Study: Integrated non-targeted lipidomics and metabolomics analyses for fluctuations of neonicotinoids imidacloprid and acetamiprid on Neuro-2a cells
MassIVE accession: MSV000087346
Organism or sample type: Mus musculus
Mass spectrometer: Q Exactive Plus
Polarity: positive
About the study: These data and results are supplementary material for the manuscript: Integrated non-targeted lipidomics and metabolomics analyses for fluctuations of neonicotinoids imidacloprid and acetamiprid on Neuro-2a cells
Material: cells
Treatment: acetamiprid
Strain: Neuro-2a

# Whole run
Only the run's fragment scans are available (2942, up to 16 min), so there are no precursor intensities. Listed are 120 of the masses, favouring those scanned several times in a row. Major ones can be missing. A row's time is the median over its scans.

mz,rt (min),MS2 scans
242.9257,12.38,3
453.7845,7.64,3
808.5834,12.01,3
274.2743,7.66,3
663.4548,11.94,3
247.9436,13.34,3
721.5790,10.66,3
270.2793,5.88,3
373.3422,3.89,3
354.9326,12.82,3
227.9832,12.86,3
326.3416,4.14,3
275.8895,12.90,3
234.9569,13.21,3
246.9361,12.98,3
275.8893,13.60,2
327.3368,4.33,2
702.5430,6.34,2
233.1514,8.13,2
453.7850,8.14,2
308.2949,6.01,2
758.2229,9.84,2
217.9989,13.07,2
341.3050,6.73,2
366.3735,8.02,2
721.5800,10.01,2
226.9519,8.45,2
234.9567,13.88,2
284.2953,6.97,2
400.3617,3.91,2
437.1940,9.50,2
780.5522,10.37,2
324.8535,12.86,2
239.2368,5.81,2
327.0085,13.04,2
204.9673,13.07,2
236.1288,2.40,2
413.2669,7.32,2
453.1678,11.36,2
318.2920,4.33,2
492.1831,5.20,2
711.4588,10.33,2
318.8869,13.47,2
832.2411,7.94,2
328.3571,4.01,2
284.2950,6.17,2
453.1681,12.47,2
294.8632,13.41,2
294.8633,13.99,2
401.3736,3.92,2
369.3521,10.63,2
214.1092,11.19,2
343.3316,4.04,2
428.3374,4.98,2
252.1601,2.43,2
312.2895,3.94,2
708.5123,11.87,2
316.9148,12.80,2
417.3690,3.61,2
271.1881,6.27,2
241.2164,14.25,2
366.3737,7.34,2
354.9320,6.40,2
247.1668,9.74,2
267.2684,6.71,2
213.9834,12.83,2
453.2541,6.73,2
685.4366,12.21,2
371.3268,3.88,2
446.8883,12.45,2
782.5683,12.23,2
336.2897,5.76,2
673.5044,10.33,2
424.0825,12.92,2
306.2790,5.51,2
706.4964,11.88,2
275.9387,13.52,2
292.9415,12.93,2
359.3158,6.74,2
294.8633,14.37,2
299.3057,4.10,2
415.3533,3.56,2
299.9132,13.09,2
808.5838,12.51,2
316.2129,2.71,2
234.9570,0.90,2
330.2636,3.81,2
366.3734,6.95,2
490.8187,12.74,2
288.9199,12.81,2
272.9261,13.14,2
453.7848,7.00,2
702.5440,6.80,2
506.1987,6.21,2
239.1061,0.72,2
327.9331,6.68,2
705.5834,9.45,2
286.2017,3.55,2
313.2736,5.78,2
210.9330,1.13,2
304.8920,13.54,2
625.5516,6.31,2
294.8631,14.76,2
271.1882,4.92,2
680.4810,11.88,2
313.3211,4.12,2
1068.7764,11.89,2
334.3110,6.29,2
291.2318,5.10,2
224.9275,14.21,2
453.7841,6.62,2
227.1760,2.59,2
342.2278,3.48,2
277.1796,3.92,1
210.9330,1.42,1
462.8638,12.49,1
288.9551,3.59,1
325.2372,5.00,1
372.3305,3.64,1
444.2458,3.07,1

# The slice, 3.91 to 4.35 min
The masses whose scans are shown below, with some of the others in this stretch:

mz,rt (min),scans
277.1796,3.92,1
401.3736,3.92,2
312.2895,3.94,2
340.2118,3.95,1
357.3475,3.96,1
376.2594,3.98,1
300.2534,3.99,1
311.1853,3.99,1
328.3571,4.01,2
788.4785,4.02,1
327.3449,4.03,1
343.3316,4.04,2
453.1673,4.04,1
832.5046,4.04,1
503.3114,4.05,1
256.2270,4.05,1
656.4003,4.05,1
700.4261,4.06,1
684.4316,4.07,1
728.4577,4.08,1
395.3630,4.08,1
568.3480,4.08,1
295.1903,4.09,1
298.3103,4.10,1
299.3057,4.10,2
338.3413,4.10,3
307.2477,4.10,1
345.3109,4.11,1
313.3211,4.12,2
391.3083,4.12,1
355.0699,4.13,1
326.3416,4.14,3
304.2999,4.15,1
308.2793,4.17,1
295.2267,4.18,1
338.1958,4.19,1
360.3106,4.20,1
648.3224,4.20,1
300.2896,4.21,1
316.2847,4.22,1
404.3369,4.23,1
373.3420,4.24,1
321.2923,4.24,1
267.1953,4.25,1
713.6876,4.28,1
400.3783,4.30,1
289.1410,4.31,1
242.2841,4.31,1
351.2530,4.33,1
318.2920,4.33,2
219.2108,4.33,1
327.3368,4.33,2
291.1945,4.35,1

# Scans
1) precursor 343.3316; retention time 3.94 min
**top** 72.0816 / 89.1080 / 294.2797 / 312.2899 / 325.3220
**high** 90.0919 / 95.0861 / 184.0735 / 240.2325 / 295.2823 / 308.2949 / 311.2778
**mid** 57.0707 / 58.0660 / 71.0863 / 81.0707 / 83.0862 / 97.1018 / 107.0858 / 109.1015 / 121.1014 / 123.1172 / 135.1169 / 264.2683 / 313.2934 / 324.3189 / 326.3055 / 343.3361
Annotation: Likely formula C20H42N2O2 ([M+H]+, ion C20H43N2O2+).
Peak formulas, by exact mass: 57.0707 C4H9+; 58.0660 C3H8N+; 71.0863 C5H11+; 72.0816 C4H10N+; 81.0707 C6H9+; 83.0862 C6H11+; 89.1080 C4H13N2+; 90.0919 C4H12NO+; 95.0861 C7H11+; 97.1018 C7H13+; 107.0858 C8H11+; 109.1015 C8H13+; 121.1014 C9H13+; 123.1172 C9H15+; 135.1169 C10H15+; 240.2325 C15H30NO+ loss of C5H13NO; 264.2683 C18H34N+; 294.2797 C19H36NO+; 308.2949 C20H38NO+ loss of H2O + NH3; 312.2899 C19H38NO2+ loss of CH5N; 325.3220 C20H41N2O+ loss of H2O; 326.3055 C20H40NO2+ loss of NH3; 343.3361 C20H43N2O2+ precursor

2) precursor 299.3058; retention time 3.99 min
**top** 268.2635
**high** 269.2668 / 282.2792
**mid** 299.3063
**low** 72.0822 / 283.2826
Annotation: Tentatively N-[3-(methylamino)propyl]tetradecanamide, CCCCCCCCCCCCCC(=O)NCCCNC or a related isomer (C18H38N2O, [M+H]+).
Peak formulas, by exact mass: 268.2635 C17H34NO+ loss of CH5N; 282.2792 C18H36NO+ loss of NH3; 299.3063 C18H39N2O+ precursor

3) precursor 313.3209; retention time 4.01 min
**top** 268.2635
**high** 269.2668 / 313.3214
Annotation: [M+H]+ of C19H40N2O; probably N-[3-(dimethylamino)propyl]tetradecanamide, CCCCCCCCCCCCCC(=O)NCCCN(C)C or a near isomer.
Peak formulas, by exact mass: 268.2635 C17H34NO+ loss of C2H7N; 313.3214 C19H41N2O+ precursor

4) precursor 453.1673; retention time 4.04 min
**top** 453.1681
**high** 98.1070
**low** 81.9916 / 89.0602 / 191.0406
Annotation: Ion formula probably C24H30KO6+. This ion alone may not settle the call.

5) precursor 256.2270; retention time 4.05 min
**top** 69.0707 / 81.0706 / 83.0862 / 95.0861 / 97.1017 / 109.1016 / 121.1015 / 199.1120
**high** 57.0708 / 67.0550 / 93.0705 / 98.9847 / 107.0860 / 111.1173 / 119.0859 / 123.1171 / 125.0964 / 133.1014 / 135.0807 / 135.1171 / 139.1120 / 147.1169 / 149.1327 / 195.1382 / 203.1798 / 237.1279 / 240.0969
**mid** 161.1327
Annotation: The ion is C15H30NO2+.
Peak formulas, by exact mass: 57.0708 C4H9+ loss of C11H21NO2; 67.0550 C5H7+ loss of C10H23NO2; 69.0707 C5H9+ loss of C10H21NO2; 81.0706 C6H9+ loss of C9H21NO2; 83.0862 C6H11+ loss of C9H19NO2; 93.0705 C7H9+; 95.0861 C7H11+ loss of C8H19NO2; 97.1017 C7H13+ loss of C8H17NO2; 107.0860 C8H11+; 109.1016 C8H13+ loss of C7H17NO2; 111.1173 C8H15+ loss of C7H15NO2; 119.0859 C9H11+; 121.1015 C9H13+; 123.1171 C9H15+ loss of C6H15NO2; 125.0964 C8H13O+ loss of C7H17NO; 133.1014 C10H13+; 135.0807 C9H11O+; 135.1171 C10H15+; 139.1120 C9H15O+ loss of C6H15NO; 161.1327 C12H17+; 203.1798 C15H23+ loss of 2 H2O + NH3

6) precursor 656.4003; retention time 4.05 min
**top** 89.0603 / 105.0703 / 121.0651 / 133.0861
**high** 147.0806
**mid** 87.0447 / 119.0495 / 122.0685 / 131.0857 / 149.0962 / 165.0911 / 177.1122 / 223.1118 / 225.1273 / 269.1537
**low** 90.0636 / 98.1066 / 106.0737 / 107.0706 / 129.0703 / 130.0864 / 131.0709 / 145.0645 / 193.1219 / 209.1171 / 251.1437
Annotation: Likely formula C34H54O11 ([M+NH4]+, ion C34H58NO11+).
Peak formulas, by exact mass: 87.0447 C4H7O2+; 89.0603 C4H9O2+; 105.0703 C8H9+; 119.0495 C8H7O+; 121.0651 C8H9O+; 131.0857 C10H11+; 133.0861 C6H13O3+; 147.0806 C10H11O+; 149.0962 C10H13O+; 165.0911 C10H13O2+; 177.1122 C8H17O4+; 223.1118 C16H15O+; 225.1273 C16H17O+; 269.1537 C18H21O2+
Structure candidates for C34H54O11 [M+NH4]+, most likely first: CC(c1ccccc1)c1ccc(OCCOCCOCCOCCOCCOCCOCCOCCOCCOCCO)cc1 (in silico) (0.08); CC(c1ccccc1)c1ccccc1OCCOCCOCCOCCOCCOCCOCCOCCOCCOCCO (in silico) (0.03); other (0.89)

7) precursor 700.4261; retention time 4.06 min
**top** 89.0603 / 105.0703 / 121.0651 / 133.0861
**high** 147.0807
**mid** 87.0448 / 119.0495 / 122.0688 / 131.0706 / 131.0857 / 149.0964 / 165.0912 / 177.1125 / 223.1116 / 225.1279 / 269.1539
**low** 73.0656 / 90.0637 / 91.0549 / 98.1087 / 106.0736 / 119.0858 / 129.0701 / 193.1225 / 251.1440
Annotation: Likely formula C36H58O12 ([M+NH4]+, ion C36H62NO12+).
Peak formulas, by exact mass: 87.0448 C4H7O2+; 89.0603 C4H9O2+; 105.0703 C8H9+; 119.0495 C8H7O+; 121.0651 C8H9O+; 131.0706 C6H11O3+; 131.0857 C10H11+; 133.0861 C6H13O3+; 147.0807 C10H11O+; 149.0964 C10H13O+; 165.0912 C10H13O2+; 177.1125 C8H17O4+; 223.1116 C16H15O+; 225.1279 C16H17O+; 269.1539 C18H21O2+

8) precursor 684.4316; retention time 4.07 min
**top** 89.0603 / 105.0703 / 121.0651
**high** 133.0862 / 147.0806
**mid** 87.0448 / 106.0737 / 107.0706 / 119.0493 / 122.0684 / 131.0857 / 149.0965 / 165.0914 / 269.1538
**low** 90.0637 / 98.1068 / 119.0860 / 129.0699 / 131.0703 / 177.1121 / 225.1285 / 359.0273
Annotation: Candidate ion formulas, none certain: C36H62NO11+, score 0.73. The first would be C36H58O11 as [M+NH4]+. Assuming C36H62NO11+: assigned ions: 269.1538 C18H21O2+, 165.0914 C10H13O2+, 149.0965 C10H13O+, 147.0806 C10H11O+, 133.0862 C6H13O3+, 131.0857 C10H11+, 121.0651 C8H9O+, 119.0493 C8H7O+, 107.0706 C4H11O3+, 105.0703 C8H9+, 89.0603 C4H9O2+, 87.0448 C4H7O2+. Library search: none.

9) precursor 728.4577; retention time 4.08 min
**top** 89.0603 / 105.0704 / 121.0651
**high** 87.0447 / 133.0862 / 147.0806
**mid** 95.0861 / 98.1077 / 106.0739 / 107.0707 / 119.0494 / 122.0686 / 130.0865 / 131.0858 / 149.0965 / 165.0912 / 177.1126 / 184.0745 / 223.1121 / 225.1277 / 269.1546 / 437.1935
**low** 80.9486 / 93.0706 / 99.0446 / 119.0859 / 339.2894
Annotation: Candidate ion formulas, none certain: C38H66NO12+, score 0.72. Assuming C38H66NO12+: assigned ions: 269.1546 C18H21O2+, 225.1277 C16H17O+, 223.1121 C16H15O+, 177.1126 C8H17O4+, 165.0912 C10H13O2+, 149.0965 C10H13O+, 147.0806 C10H11O+, 133.0862 C6H13O3+, 131.0858 C10H11+, 130.0865 C6H12NO2+, 121.0651 C8H9O+, 119.0494 C8H7O+, 107.0707 C4H11O3+, 105.0704 C8H9+, 95.0861 C7H11+, 89.0603 C4H9O2+, 87.0447 C4H7O2+. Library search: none.

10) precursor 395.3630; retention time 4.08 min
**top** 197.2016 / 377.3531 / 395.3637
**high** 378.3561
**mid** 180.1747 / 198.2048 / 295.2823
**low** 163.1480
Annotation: The ion is C24H47N2O2+.
Peak formulas, by exact mass: 180.1747 C12H22N+; 197.2016 C12H25N2+ loss of C12H22O2; 377.3531 C24H45N2O+ loss of H2O; 395.3637 C24H47N2O2+ precursor

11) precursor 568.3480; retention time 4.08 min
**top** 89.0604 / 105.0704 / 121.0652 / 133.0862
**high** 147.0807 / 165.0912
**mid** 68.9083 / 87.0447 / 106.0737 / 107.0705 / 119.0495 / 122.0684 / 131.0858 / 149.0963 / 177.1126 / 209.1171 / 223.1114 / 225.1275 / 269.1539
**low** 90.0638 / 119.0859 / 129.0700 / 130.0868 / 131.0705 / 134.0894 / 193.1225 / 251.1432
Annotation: Likely formula C30H46O9 ([M+NH4]+, ion C30H50NO9+).
Peak formulas, by exact mass: 87.0447 C4H7O2+; 89.0604 C4H9O2+; 105.0704 C8H9+; 107.0705 C4H11O3+; 119.0495 C8H7O+; 121.0652 C8H9O+; 131.0858 C10H11+; 133.0862 C6H13O3+; 147.0807 C10H11O+; 149.0963 C10H13O+; 165.0912 C10H13O2+; 177.1126 C8H17O4+; 209.1171 C12H17O3+; 225.1275 C16H17O+; 269.1539 C18H21O2+
Structure candidates for C30H46O9 [M+NH4]+, most likely first: CC(c1ccccc1)c1ccc(OCCOCCOCCOCCOCCOCCOCCOCCO)cc1 (in silico) (0.10); other (0.90)

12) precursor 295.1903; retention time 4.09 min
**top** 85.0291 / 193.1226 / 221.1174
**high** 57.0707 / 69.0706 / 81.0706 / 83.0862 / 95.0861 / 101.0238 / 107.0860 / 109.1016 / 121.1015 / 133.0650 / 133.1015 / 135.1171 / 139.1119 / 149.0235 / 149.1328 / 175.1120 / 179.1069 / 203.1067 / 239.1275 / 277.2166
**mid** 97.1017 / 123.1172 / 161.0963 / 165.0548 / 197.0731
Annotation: The ion is C17H27O4+.
Peak formulas, by exact mass: 57.0707 C4H9+; 69.0706 C5H9+; 81.0706 C6H9+; 83.0862 C6H11+; 85.0291 C4H5O2+; 95.0861 C7H11+; 97.1017 C7H13+ loss of C10H14O4; 101.0238 C4H5O3+ loss of C13H22O; 107.0860 C8H11+ loss of C9H16O4; 109.1016 C8H13+ loss of C9H14O4; 121.1015 C9H13+ loss of C8H14O4; 123.1172 C9H15+ loss of C8H12O4; 133.0650 C9H9O+ loss of C8H18O3; 133.1015 C10H13+ loss of C7H14O4; 135.1171 C10H15+ loss of C7H12O4; 139.1119 C9H15O+ loss of C8H12O3; 149.0235 C8H5O3+; 149.1328 C11H17+ loss of C6H10O4; 161.0963 C11H13O+ loss of C6H14O3; 165.0548 C9H9O3+ loss of C8H18O; 175.1120 C12H15O+ loss of C5H12O3; 179.1069 C11H15O2+ loss of C6H12O2; 193.1226 C12H17O2+ loss of C5H10O2; 221.1174 C13H17O3+ loss of C4H10O; 239.1275 C13H19O4+ loss of C4H8

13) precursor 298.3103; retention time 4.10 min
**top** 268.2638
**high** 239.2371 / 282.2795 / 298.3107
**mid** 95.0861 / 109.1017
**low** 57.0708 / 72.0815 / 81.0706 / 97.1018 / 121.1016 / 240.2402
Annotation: The ion is C19H40NO+.
Peak formulas, by exact mass: 95.0861 C7H11+; 109.1017 C8H13+; 239.2371 C16H31O+ loss of C3H9N; 268.2638 C17H34NO+ loss of C2H6; 282.2795 C18H36NO+ loss of CH4; 298.3107 C19H40NO+ precursor
Structure candidates for C19H40NO [M]+, most likely first: trimethyl(5-oxohexadecyl)azanium, CCCCCCCCCCCC(=O)CCCC[N+](C)(C)C (0.16); other (0.84)

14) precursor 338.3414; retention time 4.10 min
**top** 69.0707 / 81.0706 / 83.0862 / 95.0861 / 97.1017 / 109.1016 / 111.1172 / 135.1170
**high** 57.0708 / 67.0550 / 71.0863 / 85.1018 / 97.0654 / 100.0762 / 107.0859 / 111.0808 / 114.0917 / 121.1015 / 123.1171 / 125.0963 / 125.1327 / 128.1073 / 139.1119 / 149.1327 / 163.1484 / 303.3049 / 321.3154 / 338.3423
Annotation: Likely formula C22H43NO ([M+H]+, ion C22H44NO+).
Peak formulas, by exact mass: 57.0708 C4H9+; 67.0550 C5H7+; 69.0707 C5H9+; 71.0863 C5H11+; 81.0706 C6H9+; 83.0862 C6H11+; 85.1018 C6H13+; 95.0861 C7H11+; 97.0654 C6H9O+; 97.1017 C7H13+; 100.0762 C5H10NO+; 107.0859 C8H11+; 109.1016 C8H13+; 111.0808 C7H11O+; 111.1172 C8H15+; 114.0917 C6H12NO+; 121.1015 C9H13+; 123.1171 C9H15+; 125.0963 C8H13O+; 125.1327 C9H17+; 128.1073 C7H14NO+; 135.1170 C10H15+; 139.1119 C9H15O+ loss of C13H29N; 149.1327 C11H17+; 163.1484 C12H19+; 303.3049 C22H39+ loss of H2O + NH3; 321.3154 C22H41O+ loss of NH3; 338.3423 C22H44NO+ precursor

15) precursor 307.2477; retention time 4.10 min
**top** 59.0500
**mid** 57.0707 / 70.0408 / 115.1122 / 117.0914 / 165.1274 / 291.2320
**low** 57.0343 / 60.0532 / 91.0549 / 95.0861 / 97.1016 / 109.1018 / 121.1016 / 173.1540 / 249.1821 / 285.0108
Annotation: Likely formula C16H34O5 ([M+H]+, ion C16H35O5+). Class: Organooxygen compounds.
Peak formulas, by exact mass: 57.0707 C4H9+; 59.0500 C3H7O+; 115.1122 C7H15O+ loss of C9H20O4; 117.0914 C6H13O2+ loss of C10H22O3; 165.1274 C11H17O+

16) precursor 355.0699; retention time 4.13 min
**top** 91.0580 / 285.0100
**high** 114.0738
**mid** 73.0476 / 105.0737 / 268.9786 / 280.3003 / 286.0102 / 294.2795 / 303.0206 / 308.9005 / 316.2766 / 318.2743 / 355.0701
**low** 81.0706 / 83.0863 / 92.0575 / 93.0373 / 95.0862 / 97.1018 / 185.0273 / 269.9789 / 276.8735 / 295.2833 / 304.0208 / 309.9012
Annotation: Likely siloxane background ion.

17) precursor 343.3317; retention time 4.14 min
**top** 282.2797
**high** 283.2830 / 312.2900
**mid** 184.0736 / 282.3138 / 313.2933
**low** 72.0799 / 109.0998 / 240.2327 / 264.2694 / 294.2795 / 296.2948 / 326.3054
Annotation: The ion is C20H43N2O2+.
Peak formulas, by exact mass: 282.2797 C18H36NO+ loss of C2H7NO; 312.2900 C19H38NO2+ loss of CH5N

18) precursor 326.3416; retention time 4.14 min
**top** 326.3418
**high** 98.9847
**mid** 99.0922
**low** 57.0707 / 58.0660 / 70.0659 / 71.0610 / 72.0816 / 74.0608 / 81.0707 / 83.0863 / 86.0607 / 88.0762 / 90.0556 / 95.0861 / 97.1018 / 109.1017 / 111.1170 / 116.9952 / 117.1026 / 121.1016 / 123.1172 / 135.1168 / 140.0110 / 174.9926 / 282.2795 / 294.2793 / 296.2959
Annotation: The ion is C21H44NO+. A better scan would help confirm this.

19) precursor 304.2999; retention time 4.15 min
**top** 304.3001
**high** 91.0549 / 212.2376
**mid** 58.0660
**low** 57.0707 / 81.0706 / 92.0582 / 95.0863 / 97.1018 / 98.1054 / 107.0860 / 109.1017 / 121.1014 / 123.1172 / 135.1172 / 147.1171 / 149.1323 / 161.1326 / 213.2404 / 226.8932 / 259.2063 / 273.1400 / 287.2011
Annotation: [M]+ of C21H38N: Benzododecinium, CCCCCCCCCCCC[N+](C)(C)Cc1ccccc1, or an isomer much like it. Class: Benzene and substituted derivatives.
Peak formulas, by exact mass: 58.0660 C3H8N+; 81.0706 C6H9+; 91.0549 C7H7+; 95.0863 C7H11+; 107.0860 C8H11+ loss of C13H27N; 109.1017 C8H13+ loss of C13H25N; 121.1014 C9H13+ loss of C12H25N; 123.1172 C9H15+ loss of C12H23N; 135.1172 C10H15+ loss of C11H23N; 149.1323 C11H17+ loss of C10H21N; 212.2376 C14H30N+ loss of C7H8; 304.3001 C21H38N+ precursor

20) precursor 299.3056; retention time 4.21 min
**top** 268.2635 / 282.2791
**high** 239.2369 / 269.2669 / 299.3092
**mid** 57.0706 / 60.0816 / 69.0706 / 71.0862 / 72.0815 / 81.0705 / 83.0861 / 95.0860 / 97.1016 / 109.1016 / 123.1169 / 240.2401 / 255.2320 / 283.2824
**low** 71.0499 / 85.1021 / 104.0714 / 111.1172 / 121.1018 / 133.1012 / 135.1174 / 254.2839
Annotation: The ion is C18H39N2O+.
Peak formulas, by exact mass: 57.0706 C4H9+; 60.0816 C3H10N+; 69.0706 C5H9+; 71.0862 C5H11+; 72.0815 C4H10N+; 81.0705 C6H9+; 83.0861 C6H11+; 95.0860 C7H11+; 97.1016 C7H13+; 109.1016 C8H13+; 123.1169 C9H15+; 239.2369 C16H31O+ loss of C2H8N2; 268.2635 C17H34NO+ loss of CH5N; 282.2791 C18H36NO+ loss of NH3; 299.3092 C18H39N2O+ precursor

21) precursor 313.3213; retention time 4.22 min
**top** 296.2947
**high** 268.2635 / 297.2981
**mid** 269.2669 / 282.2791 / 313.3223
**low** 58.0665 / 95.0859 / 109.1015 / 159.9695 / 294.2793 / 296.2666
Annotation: The ion is C19H41N2O+.
Peak formulas, by exact mass: 268.2635 C17H34NO+ loss of C2H7N; 282.2791 C18H36NO+ loss of CH5N; 296.2947 C19H38NO+ loss of NH3; 313.3223 C19H41N2O+ precursor

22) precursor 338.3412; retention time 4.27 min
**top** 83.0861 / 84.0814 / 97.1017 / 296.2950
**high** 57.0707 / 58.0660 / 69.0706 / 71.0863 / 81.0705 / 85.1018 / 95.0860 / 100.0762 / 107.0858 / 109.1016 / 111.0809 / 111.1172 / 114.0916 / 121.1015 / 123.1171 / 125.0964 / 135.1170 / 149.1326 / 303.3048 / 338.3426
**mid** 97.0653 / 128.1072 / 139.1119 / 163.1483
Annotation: The ion is C22H44NO+.
Peak formulas, by exact mass: 57.0707 C4H9+; 58.0660 C3H8N+; 69.0706 C5H9+; 71.0863 C5H11+; 81.0705 C6H9+; 83.0861 C6H11+; 84.0814 C5H10N+; 85.1018 C6H13+; 95.0860 C7H11+; 97.0653 C6H9O+; 97.1017 C7H13+; 100.0762 C5H10NO+; 107.0858 C8H11+; 109.1016 C8H13+; 111.0809 C7H11O+; 111.1172 C8H15+; 114.0916 C6H12NO+; 121.1015 C9H13+; 123.1171 C9H15+; 125.0964 C8H13O+; 128.1072 C7H14NO+; 135.1170 C10H15+; 139.1119 C9H15O+ loss of C13H29N; 149.1326 C11H17+; 163.1483 C12H19+; 296.2950 C19H38NO+ loss of C3H6; 303.3048 C22H39+ loss of H2O + NH3; 338.3426 C22H44NO+ precursor

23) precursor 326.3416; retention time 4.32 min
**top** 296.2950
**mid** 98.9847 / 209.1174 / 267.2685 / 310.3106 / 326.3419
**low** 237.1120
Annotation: The ion is C21H44NO+.
Peak formulas, by exact mass: 267.2685 C18H35O+ loss of C3H9N; 296.2950 C19H38NO+ loss of C2H6; 310.3106 C20H40NO+ loss of CH4; 326.3419 C21H44NO+ precursor

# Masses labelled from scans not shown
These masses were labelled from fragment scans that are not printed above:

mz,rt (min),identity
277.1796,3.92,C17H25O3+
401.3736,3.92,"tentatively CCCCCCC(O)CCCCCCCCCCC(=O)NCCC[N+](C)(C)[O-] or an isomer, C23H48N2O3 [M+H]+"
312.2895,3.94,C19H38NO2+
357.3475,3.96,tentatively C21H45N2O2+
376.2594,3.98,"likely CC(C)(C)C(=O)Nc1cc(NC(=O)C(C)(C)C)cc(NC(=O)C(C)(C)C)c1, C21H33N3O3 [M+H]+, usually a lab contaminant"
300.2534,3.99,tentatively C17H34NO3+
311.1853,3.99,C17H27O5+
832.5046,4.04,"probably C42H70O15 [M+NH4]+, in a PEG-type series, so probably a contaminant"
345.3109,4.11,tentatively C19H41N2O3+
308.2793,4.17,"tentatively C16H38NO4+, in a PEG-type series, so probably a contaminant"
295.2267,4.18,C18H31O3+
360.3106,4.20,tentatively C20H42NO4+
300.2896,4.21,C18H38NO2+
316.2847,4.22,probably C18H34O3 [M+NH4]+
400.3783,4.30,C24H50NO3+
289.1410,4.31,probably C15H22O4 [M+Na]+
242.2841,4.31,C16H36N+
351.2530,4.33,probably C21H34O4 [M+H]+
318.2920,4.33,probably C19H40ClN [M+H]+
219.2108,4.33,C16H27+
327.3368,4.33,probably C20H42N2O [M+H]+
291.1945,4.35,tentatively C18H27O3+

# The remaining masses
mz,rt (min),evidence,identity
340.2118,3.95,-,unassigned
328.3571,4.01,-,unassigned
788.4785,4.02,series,"probably a PEG-type polymer or detergent, in a series with steps of C2H4O"
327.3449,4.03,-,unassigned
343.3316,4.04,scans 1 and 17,probably C20H42N2O2 [M+H]+
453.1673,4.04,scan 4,tentatively C24H30KO6+
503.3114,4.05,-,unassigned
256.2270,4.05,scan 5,C15H30NO2+
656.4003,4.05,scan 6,"probably C34H54O11 [M+NH4]+, in a PEG-type series, so probably a contaminant"
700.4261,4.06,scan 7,"probably C36H58O12 [M+NH4]+, in a PEG-type series, so probably a contaminant"
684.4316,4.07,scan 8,unassigned
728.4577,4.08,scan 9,unassigned
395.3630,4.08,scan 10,C24H47N2O2+
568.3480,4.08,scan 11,"probably C30H46O9 [M+NH4]+, in a PEG-type series, so probably a contaminant"
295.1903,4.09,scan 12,C17H27O4+
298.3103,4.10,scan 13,C19H40NO+
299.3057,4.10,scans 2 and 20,"tentatively N-[3-(methylamino)propyl]tetradecanamide or an isomer, C18H38N2O [M+H]+, usually a lab contaminant"
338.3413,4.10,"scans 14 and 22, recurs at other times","probably C22H43NO [M+H]+ (perhaps background, or a peak's tail)"
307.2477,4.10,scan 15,probably C16H34O5 [M+H]+
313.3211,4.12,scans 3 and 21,"likely N-[3-(dimethylamino)propyl]tetradecanamide or an isomer, C19H40N2O [M+H]+, usually a lab contaminant"
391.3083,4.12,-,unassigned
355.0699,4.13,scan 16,probably a siloxane background ion
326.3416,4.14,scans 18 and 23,probably C21H44NO+
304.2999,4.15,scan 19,"Benzododecinium or an isomer, C21H38N [M]+, usually a lab contaminant"
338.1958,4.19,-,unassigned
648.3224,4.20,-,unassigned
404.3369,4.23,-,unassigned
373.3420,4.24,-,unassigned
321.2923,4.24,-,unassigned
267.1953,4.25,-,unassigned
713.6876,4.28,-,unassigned